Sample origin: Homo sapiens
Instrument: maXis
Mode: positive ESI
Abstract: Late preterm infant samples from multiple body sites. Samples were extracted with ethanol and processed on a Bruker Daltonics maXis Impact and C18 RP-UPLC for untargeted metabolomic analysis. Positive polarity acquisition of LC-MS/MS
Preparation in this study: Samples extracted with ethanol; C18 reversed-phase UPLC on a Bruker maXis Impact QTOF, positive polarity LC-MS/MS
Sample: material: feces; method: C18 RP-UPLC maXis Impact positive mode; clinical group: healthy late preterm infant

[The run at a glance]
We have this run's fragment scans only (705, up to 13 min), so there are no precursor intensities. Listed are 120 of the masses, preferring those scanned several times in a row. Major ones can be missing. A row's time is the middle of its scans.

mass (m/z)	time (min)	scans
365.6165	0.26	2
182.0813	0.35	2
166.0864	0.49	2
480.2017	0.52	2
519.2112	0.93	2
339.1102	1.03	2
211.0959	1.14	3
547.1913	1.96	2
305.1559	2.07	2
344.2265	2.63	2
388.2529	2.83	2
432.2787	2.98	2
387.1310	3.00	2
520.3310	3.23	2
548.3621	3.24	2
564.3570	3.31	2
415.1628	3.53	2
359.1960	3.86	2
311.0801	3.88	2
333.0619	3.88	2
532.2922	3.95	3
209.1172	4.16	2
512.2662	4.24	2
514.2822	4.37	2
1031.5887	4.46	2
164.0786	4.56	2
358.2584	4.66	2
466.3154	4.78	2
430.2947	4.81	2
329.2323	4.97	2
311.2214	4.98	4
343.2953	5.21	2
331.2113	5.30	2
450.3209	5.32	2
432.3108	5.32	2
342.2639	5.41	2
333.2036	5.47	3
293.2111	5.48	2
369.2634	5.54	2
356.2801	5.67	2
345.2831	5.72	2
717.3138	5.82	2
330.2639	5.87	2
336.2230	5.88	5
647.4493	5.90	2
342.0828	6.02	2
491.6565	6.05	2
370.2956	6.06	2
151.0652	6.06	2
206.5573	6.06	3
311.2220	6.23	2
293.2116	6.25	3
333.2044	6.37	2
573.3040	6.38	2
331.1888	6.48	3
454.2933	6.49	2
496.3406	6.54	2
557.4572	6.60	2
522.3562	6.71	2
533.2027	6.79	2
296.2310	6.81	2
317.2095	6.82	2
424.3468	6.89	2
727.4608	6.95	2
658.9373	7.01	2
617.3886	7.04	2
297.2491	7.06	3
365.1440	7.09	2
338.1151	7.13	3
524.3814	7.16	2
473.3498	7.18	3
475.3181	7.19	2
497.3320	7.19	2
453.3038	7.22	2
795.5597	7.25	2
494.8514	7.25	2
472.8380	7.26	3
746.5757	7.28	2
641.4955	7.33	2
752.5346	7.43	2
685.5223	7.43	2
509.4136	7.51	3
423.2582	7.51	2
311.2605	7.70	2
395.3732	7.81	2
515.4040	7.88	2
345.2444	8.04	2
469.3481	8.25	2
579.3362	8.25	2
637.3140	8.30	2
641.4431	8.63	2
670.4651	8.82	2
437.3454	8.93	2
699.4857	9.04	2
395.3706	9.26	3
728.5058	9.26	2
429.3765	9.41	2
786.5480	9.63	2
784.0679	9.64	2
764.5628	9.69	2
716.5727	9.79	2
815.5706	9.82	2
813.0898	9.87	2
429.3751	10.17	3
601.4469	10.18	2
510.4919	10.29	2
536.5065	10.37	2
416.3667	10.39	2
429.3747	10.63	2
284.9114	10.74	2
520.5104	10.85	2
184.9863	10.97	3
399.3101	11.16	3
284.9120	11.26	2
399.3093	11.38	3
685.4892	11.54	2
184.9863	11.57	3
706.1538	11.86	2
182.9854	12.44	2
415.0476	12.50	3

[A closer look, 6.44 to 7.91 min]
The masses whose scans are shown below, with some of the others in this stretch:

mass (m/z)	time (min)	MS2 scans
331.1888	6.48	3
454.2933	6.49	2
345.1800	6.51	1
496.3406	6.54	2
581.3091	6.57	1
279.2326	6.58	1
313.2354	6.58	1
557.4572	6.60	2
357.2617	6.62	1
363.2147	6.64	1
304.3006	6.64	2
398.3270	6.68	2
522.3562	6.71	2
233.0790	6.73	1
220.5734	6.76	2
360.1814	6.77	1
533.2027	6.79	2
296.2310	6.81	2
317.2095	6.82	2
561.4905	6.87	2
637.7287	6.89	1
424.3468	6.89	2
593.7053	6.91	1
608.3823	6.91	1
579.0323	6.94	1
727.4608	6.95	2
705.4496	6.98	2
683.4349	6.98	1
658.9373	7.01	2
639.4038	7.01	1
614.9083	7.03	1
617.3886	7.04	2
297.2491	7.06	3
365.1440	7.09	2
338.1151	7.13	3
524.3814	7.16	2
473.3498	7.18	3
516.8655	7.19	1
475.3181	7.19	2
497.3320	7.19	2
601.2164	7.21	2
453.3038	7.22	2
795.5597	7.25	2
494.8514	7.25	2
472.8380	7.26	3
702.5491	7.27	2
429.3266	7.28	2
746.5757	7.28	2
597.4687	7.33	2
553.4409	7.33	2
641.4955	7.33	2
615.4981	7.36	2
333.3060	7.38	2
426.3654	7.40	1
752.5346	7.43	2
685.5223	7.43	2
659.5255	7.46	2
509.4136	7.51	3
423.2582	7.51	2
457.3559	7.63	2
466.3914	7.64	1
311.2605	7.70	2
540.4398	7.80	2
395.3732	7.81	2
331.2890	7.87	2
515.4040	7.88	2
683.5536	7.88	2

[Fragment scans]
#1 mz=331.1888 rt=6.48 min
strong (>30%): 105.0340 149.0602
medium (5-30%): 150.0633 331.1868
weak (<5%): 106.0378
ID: Peaks explained: 149.0602 C9H9O2+, 105.0340 C7H5O+. Tentatively 2-(2-heptoxyethoxy)ethyl benzoate, CCCCCCCOCCOCCOC(=O)c1ccccc1 (C18H28O4, [M+Na]+). (p = 0.58).
Candidates for C18H28O4 [M+Na]+, with the chance of each:
  2-(2-heptoxyethoxy)ethyl benzoate, CCCCCCCOCCOCCOC(=O)c1ccccc1, p=0.58
  something else, p=0.42

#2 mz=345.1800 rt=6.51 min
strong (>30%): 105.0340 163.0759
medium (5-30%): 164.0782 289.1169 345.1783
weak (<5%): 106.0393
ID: Mass differences fit C4H8 to 289.1169. C15H31NaO5P+; most likely C15H31O5P as [M+Na]+. No structure assigned. This scan alone may not settle the call. (p = 0.73).
Candidates for C15H31O5P [M+Na]+, with the chance of each:
  butyl 3-dibutoxyphosphorylpropanoate, CCCCOC(=O)CCP(=O)(OCCCC)OCCCC, p=0.33
  butyl 2-dibutoxyphosphorylpropanoate, CCCCOC(=O)C(C)P(=O)(OCCCC)OCCCC, p=0.05
  something else, p=0.62

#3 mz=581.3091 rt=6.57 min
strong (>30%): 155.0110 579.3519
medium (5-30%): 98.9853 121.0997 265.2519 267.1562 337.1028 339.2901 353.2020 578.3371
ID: Assigned product ions: 339.2901 C21H39O3+, 337.1028 C13H22O8P+, 265.2519 C18H33O+, 155.0110 C3H8O5P+. A weak lead: LPI 18:1, C27H51O12P, [M+H-H2O]+. (p = 0.61)

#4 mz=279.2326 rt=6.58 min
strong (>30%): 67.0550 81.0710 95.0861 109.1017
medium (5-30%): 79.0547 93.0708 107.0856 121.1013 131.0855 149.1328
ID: Assigned ions: 149.1328 C11H17+, 109.1017 C8H13+, 107.0856 C8H11+, 95.0861 C7H11+, 81.0710 C6H9+, 67.0550 C5H7+. Lipid FA 18:3 (C18H30O2, [M+H]+), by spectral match. Double-bond position and branching are not determined.

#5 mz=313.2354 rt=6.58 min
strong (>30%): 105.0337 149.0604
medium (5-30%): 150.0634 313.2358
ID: Tentative formulas, best first: C18H33O4+ 0.42.

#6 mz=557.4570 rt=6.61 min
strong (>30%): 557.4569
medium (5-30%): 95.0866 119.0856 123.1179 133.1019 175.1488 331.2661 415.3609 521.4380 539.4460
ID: Comes out with scan 4, and together they fit one molecule, C18H30O2, as [M+H]+ there and [2M+H]+ here. That would make the ion C36H61O4+.

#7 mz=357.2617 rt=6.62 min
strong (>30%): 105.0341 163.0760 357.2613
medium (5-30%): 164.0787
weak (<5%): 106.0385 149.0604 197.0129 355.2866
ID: Tentative formulas, best first: C20H37O5+ 0.45.

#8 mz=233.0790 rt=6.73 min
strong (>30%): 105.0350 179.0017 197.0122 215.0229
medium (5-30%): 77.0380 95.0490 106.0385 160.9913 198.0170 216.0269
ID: The ion is C11H14NaO4+. This ion alone may not settle the call. Much of the strong signal is not assigned to this ion.

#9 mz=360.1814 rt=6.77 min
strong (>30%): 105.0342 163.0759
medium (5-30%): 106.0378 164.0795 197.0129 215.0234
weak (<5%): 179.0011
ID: Assigned ions: 163.0759 C10H11O2+, 105.0342 C7H5O+. Tentatively Di(propylene glycol) dibenzoate, CC(COCC(C)OC(=O)c1ccccc1)OC(=O)c1ccccc1 (C20H22O5, [M+NH4]+). (p = 0.62). Class: Benzene and substituted derivatives.
Candidates for C20H22O5 [M+NH4]+, with the chance of each:
  Di(propylene glycol) dibenzoate, CC(COCC(C)OC(=O)c1ccccc1)OC(=O)c1ccccc1, p=0.62
  2-(2-benzoyloxypropoxy)propyl benzoate, CC(COC(=O)c1ccccc1)OCC(C)OC(=O)c1ccccc1, p=0.14
  2-(1-benzoyloxypropan-2-yloxy)propyl benzoate, CC(COC(=O)c1ccccc1)OC(C)COC(=O)c1ccccc1, p=0.06
  3-(3-benzoyloxypropoxy)propyl benzoate, O=C(OCCCOCCCOC(=O)c1ccccc1)c1ccccc1, p=0.04
  something else, p=0.14

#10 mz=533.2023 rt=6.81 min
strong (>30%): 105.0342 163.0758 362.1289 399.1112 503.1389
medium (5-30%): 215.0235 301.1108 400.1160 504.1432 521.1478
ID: Ion formula probably C26H26FN8O4+. This spectrum alone may not be enough to confirm it. (p = 0.72).
Candidates for C26H25FN8O4 [M+H]+, with the chance of each:
  C#CCN(Cc1cc2c(=O)[nH]c(C)nc2cc1C)c1ccc(C(=O)NC(CCc2nn[nH]n2)C(=O)O)c(F)c1, p=0.50
  something else, p=0.50

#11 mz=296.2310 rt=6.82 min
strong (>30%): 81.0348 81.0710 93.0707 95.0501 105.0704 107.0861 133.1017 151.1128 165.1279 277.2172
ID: A weak lead: FA 18:3;O, C18H30O3, [M+H]+. What was isolated is the M+1 isotope of that ion. (p = 0.59)

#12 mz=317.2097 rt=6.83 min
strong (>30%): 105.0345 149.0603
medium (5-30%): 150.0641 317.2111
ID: A weak lead: FA 18:3;O, C18H30O3, [M+Na]+. This ion alone may not settle the call. (p = 0.57)

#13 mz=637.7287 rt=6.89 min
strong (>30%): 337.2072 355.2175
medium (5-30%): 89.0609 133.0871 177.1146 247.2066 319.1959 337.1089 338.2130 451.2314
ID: By mass alone: 89.0609 C4H9O2+.

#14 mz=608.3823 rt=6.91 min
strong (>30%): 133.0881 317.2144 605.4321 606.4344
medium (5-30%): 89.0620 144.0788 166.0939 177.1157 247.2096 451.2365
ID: Ion formula probably C26H58NO14+. This scan alone may not settle the call.

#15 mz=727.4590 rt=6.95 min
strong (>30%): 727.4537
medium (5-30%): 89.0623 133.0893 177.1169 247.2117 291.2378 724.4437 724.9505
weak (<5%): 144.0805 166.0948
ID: Ion formula probably C37H68NaO12+. This ion alone may not settle the call.

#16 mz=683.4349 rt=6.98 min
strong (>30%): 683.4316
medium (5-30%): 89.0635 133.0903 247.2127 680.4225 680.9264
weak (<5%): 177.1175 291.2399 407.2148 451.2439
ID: Ion formula probably C35H64NaO11+. This scan alone may not settle the call.

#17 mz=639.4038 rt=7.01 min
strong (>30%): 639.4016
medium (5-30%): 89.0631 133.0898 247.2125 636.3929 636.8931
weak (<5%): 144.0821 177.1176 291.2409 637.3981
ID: Ion formula probably C33H60NaO10+. This scan alone may not settle the call.

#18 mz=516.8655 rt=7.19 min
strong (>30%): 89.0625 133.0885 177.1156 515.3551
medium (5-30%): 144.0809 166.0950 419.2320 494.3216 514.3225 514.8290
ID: By mass alone: 144.0809 C10H10N+.

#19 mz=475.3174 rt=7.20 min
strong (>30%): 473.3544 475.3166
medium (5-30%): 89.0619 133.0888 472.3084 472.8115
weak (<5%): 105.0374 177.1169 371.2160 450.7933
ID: Ion formula probably C27H43N2O5+. This spectrum alone may not be enough to confirm it.

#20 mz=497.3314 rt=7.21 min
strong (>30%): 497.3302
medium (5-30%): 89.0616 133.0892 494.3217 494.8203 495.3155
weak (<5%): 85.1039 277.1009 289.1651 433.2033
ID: Unknown.

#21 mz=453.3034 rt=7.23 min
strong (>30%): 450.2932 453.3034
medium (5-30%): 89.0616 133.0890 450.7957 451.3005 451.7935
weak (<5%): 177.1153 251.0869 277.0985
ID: Ion formula probably C22H45O9+. This spectrum alone may not be enough to confirm it.

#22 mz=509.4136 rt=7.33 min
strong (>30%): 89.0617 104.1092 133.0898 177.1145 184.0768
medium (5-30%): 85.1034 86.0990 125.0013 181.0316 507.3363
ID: No annotation.

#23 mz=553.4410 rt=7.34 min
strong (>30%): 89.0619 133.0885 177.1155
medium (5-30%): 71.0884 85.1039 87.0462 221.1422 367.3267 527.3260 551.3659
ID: Ion formula probably C28H61N2O8+. This ion alone may not settle the call. (p = 0.90)

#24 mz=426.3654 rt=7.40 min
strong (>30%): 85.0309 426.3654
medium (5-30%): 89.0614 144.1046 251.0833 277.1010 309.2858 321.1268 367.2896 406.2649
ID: Mass differences fit C3H9N to 367.2896.

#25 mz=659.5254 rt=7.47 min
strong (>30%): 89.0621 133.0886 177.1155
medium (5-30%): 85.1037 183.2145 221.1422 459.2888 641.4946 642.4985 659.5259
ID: Ion formula probably C39H72NaO6+. This spectrum alone may not be enough to confirm it. Much of the strong signal is not assigned to this ion.

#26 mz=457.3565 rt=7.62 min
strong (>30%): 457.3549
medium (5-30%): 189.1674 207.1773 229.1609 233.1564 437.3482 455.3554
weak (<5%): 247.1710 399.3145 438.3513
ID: Mass differences fit HF to 437.3482.

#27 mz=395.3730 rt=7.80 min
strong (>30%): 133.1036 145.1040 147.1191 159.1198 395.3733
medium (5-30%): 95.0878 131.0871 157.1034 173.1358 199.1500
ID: No confident match or formula.

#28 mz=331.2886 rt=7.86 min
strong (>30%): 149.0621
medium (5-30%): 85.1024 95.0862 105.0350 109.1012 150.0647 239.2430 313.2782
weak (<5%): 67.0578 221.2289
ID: Mass differences fit H2O to 313.2782. By mass alone: 109.1012 C8H13+, 95.0862 C7H11+, 85.1024 C6H13+.

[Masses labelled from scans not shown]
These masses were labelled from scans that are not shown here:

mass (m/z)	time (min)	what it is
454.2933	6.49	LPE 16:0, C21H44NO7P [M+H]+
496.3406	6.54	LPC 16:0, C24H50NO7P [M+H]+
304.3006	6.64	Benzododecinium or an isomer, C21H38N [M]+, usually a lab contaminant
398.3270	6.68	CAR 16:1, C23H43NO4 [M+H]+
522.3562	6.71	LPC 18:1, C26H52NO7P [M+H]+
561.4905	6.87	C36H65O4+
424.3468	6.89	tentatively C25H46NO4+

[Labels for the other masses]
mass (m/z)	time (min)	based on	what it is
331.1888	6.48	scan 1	tentatively 2-(2-heptoxyethoxy)ethyl benzoate, C18H28O4 [M+Na]+, usually a lab contaminant
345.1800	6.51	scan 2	probably C15H31O5P [M+Na]+
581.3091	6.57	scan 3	tentatively LPI 18:1, C27H51O12P [M+H-H2O]+
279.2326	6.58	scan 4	putatively FA 18:3, C18H30O2 [M+H]+
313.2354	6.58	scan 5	unknown
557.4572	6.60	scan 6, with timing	probably [2M+H]+ of the molecule that gives 279.2326 (putatively FA 18:3)
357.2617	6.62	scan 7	unknown
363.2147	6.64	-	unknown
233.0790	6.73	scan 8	probably C11H14NaO4+ (the spectrum may be mixed)
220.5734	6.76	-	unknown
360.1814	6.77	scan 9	tentatively Di(propylene glycol) dibenzoate, C20H22O5 [M+NH4]+, usually a lab contaminant
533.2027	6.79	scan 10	tentatively C26H26FN8O4+
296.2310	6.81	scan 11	perhaps an isotope peak of C18H31O3+
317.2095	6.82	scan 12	tentatively FA 18:3;O, C18H30O3 [M+Na]+
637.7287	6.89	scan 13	unknown
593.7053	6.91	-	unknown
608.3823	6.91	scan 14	tentatively C26H58NO14+
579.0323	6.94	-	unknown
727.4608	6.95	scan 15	tentatively C37H68NaO12+
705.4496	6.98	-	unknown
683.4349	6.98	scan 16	tentatively C35H64NaO11+
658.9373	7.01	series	probably an ethoxylated polymer, in a series 44.026 Da apart in neutral mass
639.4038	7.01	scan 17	tentatively C33H60NaO10+
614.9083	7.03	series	probably an ethoxylated polymer, in a series 44.026 Da apart in neutral mass
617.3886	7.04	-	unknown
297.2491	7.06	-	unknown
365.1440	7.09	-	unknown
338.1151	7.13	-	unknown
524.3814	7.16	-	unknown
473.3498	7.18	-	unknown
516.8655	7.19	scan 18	unknown
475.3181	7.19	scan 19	tentatively C27H43N2O5+
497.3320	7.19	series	probably an ethoxylated polymer, in a series 44.026 Da apart in neutral mass
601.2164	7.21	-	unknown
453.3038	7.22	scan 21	tentatively C22H45O9+, in a PEG-type series, so probably a contaminant
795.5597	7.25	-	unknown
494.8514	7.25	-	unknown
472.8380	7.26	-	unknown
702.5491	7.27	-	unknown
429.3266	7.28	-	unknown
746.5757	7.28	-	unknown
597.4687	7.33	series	probably an ethoxylated polymer, in a series 44.026 Da apart in neutral mass
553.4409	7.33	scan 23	tentatively C28H61N2O8+
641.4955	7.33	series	probably an ethoxylated polymer, in a series 44.026 Da apart in neutral mass
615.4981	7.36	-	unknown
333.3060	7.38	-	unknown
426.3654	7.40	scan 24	unknown
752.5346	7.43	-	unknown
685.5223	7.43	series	probably an ethoxylated polymer, in a series 44.026 Da apart in neutral mass
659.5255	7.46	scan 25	tentatively C39H72NaO6+ (the spectrum may be mixed)
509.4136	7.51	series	probably an ethoxylated polymer, in a series 44.026 Da apart in neutral mass
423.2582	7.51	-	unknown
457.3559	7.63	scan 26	unknown
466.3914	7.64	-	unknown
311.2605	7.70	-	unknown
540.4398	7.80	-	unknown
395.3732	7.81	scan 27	unknown
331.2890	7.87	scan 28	unknown
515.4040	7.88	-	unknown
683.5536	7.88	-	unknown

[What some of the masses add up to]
- At 6.58 min, 2 masses probably come from one molecule, putatively FA 18:3 (C18H30O2): 279.2326 [M+H]+ and 557.4572 [2M+H]+.